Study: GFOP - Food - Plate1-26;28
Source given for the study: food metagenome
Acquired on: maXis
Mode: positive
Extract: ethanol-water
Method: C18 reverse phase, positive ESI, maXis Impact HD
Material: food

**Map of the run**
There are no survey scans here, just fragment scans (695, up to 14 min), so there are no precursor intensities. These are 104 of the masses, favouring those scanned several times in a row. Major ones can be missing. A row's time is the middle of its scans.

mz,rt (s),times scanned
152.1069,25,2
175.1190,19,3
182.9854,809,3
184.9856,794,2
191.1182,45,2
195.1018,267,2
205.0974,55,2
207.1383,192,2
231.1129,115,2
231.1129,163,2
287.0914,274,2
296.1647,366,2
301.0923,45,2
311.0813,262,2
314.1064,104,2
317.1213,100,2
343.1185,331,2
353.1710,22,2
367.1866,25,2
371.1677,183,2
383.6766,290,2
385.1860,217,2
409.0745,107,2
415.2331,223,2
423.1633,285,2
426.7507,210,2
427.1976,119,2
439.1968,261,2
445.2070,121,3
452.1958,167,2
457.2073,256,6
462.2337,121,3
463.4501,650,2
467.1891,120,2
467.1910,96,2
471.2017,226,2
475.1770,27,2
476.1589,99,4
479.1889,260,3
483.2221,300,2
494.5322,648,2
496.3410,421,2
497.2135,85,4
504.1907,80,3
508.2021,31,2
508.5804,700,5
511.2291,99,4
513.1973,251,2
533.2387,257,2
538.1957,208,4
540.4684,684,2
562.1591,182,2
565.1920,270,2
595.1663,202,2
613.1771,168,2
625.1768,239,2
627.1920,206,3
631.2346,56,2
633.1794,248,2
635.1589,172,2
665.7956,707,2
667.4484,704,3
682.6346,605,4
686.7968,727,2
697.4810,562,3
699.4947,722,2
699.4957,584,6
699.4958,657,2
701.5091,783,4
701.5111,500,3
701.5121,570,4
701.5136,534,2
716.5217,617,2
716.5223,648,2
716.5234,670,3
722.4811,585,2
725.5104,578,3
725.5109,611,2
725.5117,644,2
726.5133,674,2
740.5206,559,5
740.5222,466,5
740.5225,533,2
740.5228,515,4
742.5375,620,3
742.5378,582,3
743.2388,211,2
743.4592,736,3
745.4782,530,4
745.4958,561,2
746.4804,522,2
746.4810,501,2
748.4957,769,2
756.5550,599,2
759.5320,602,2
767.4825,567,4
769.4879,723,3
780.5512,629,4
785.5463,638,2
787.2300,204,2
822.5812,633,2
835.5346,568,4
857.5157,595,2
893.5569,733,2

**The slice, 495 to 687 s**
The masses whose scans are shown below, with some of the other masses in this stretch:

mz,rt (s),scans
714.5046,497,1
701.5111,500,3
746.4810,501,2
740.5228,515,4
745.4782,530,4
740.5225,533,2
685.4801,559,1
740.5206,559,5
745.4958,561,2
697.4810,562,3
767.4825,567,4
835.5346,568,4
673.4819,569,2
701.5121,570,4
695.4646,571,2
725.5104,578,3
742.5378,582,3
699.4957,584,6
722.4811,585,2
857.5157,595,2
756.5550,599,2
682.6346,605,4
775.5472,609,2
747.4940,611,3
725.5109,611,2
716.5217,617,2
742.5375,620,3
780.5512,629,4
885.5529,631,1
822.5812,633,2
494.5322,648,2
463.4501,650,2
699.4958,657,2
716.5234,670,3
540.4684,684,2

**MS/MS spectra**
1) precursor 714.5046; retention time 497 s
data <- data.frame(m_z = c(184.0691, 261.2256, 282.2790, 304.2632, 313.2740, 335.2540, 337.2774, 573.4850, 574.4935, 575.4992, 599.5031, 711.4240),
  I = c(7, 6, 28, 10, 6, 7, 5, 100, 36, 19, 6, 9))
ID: Composition C39H73NO8P+; not identified further.

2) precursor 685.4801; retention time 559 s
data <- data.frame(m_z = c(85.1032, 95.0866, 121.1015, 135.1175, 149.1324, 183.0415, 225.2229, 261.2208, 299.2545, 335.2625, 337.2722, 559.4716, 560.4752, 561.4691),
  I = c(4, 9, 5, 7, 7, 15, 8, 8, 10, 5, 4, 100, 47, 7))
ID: Fragments with one fitting formula: 149.1324 C11H17+, 121.1015 C9H13+. No formula scored well. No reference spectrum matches.

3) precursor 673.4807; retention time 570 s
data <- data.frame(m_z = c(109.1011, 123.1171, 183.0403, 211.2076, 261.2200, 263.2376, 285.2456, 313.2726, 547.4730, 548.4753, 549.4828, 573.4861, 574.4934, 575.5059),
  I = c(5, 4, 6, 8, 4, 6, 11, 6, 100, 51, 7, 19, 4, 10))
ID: Ion C37H70O8P+, likely [M+H]+ of C37H69O8P; structure open. Class: Glycerophospholipids.
Peaks:
109.1011: C8H13+
123.1171: C9H15+
263.2376: C18H31O+
313.2726: C19H37O3+
547.4730: C35H63O4+
573.4861: C37H65O4+

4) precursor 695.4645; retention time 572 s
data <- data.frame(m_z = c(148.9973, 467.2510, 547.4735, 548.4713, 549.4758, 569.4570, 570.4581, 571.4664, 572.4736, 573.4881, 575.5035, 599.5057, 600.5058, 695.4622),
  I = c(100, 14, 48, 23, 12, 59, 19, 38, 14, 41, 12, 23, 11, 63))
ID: Elutes with scan 3, and together they fit one molecule, C37H69O8P, as [M+H]+ there and [M+Na]+ here. CCCCCCC=CCCCCCCCC(=O)OCC(COP(=O)(O)OCC)OC(=O)CCCCCCCC=CCCCCCC or a close isomer (C37H69O8P, [M+Na]+).

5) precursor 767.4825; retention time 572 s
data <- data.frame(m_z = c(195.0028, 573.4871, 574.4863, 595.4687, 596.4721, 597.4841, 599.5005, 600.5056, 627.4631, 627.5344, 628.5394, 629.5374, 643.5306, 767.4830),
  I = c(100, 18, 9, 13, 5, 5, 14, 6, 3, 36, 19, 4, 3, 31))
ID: Ion C40H73NaO10P+, likely [M+Na]+ of C40H73O10P; structure open. Class: Glycerophospholipids.
Peaks:
195.0028: C3H9NaO6P+
573.4871: C37H65O4+
599.5005: C37H68NaO4+
767.4830: precursor

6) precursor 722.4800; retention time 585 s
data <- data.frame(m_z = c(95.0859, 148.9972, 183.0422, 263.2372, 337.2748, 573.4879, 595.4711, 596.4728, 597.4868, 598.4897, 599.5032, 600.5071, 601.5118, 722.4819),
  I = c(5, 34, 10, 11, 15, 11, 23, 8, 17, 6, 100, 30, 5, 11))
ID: Ion formula probably C39H71NaO8P+. The selected precursor is its M+1 isotope peak.

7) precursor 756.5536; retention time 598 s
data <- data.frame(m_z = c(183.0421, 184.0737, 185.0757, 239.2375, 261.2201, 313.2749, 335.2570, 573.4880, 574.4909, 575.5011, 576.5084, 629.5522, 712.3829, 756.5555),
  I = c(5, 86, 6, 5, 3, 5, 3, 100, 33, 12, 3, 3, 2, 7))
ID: A weak lead: PC 32:0, C40H80NO8P, [M+Na]+. A better scan would help confirm this.
Peaks:
239.2375: C16H31O+
573.4880: C37H65O4+
575.5011: C35H68NaO4+
756.5555: precursor

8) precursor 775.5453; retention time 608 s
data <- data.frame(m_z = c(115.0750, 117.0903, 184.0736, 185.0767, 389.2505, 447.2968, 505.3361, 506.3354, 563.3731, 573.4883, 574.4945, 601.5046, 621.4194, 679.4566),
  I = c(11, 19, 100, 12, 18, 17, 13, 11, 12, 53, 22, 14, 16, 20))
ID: Fragments with one fitting formula: 115.0750 C6H11O2+. No formula scored well. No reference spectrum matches.

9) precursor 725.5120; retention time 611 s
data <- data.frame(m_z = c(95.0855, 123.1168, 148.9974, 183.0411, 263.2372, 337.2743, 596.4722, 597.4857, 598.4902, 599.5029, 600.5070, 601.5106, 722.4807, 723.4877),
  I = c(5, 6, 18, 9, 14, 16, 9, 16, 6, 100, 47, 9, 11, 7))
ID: Tentatively CCCCCC=CCC=CCCCCCCCC(=O)OCC(COP(=O)(O)OCC)OC(=O)CCCCCCCC=CCC=CCCCCC or a related isomer (C41H73O8P, [M+H]+). Class: Glycerophospholipids.
Peaks:
95.0855: C7H11+
123.1168: C9H15+
183.0411: C5H12O5P+
263.2372: C18H31O+
337.2743: C21H37O3+
599.5029: C39H67O4+

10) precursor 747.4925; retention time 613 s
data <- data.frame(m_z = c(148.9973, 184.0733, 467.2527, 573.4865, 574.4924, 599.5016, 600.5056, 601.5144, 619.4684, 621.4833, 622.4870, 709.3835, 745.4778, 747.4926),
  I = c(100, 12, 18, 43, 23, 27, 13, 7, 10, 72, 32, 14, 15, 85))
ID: Ion C41H73NaO8P+, likely [M+Na]+ of C41H73O8P; structure open. Class: Glycerophospholipids.
Peaks:
148.9973: C2H7NaO4P+
467.2527: C23H41NaO6P+
601.5144: C37H70NaO4+
747.4926: precursor

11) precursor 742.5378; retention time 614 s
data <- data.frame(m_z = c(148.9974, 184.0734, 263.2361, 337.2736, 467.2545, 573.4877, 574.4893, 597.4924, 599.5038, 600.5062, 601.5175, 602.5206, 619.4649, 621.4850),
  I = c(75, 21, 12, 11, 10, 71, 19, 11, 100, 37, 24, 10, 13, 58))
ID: Ion formula probably C41H77NO8P+. Class: Glycerophospholipids.
Peaks:
184.0734: C5H15NO4P+
263.2361: C18H31O+
337.2736: C21H37O3+
573.4877: C37H65O4+
599.5038: C39H67O4+
601.5175: C39H69O4+
621.4850: C34H70O7P+

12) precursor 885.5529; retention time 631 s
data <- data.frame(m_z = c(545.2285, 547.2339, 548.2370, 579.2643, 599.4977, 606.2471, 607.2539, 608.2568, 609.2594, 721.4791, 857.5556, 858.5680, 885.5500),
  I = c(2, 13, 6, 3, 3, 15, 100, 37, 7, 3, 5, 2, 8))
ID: Ion C55H73N4O6+, likely [M+H]+ of C55H72N4O6; structure open. Class: Tetrapyrroles and derivatives.
Peaks:
547.2339: C33H31N4O4+
606.2471: C35H34N4O6+•
607.2539: C35H35N4O6+
857.5556: C54H73N4O5+
885.5500: precursor

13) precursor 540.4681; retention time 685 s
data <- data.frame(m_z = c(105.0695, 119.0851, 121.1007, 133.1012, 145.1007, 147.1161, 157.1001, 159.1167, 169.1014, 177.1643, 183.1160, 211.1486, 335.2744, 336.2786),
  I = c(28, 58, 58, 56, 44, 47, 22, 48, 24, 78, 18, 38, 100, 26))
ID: Fragments with one fitting formula: 169.1014 C13H13+, 159.1167 C12H15+, 145.1007 C11H13+, 133.1012 C10H13+, 121.1007 C9H13+, 119.0851 C9H11+, 105.0695 C8H9+. No formula scored well. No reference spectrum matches.

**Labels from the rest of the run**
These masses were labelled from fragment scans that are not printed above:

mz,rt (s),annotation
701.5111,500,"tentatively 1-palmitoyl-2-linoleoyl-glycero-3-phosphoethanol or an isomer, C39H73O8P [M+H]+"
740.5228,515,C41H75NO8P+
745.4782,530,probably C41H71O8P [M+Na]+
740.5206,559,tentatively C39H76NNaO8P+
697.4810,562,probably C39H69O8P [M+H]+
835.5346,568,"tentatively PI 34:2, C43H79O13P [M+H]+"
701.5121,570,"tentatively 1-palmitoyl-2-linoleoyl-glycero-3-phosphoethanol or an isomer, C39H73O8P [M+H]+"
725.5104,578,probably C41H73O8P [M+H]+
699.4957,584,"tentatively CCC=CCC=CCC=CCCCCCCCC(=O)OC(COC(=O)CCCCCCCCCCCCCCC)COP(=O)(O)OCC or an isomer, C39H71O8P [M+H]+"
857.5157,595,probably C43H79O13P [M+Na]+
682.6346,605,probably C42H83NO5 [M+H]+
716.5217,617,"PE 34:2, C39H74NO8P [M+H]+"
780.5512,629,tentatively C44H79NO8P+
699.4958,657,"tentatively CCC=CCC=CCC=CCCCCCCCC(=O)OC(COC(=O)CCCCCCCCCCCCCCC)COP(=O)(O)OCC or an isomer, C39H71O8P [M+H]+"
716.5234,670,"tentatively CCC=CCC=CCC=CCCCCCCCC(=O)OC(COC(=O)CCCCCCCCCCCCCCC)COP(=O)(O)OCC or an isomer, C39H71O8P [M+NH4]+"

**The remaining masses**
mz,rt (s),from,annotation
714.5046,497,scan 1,probably C39H73NO8P+
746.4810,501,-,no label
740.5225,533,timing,probably [M+NH4]+ of the molecule that gives 745.4782 (C41H71O8P)
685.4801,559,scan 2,no label
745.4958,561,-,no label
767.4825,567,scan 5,probably C40H73O10P [M+Na]+
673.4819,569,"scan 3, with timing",probably [M+H]+ of the molecule that gives 695.4646 (C37H69O8P)
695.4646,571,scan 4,"likely CCCCCCC=CCCCCCCCC(=O)OCC(COP(=O)(O)OCC)OC(=O)CCCCCCCC=CCCCCCC or an isomer, C37H69O8P [M+Na]+"
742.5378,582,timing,probably [M+NH4]+ of the molecule that gives 725.5104 (C41H73O8P)
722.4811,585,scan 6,perhaps an isotope peak of C39H71NaO8P+
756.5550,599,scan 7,"tentatively PC 32:0, C40H80NO8P [M+Na]+"
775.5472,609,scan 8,no label
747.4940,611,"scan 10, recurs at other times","probably C41H73O8P [M+Na]+ (perhaps background, or a peak's tail)"
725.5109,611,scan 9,"tentatively CCCCCC=CCC=CCCCCCCCC(=O)OCC(COP(=O)(O)OCC)OC(=O)CCCCCCCC=CCC=CCCCCC or an isomer, C41H73O8P [M+H]+"
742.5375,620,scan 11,tentatively C41H77NO8P+
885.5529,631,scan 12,probably C55H72N4O6 [M+H]+
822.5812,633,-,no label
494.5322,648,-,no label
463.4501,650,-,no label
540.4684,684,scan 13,no label

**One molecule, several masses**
- At 530 s, 2 masses probably come from one molecule, C41H71O8P: 745.4782 [M+Na]+ and 740.5225 [M+NH4]+.
- At 571 s, 2 masses probably come from one molecule, likely CCCCCCC=CCCCCCCCC(=O)OCC(COP(=O)(O)OCC)OC(=O)CCCCCCCC=CCCCCCC or an isomer (C37H69O8P): 695.4646 [M+Na]+ and 673.4819 [M+H]+.
- At 578 s, 2 masses probably come from one molecule, C41H73O8P: 725.5104 [M+H]+ and 742.5378 [M+NH4]+.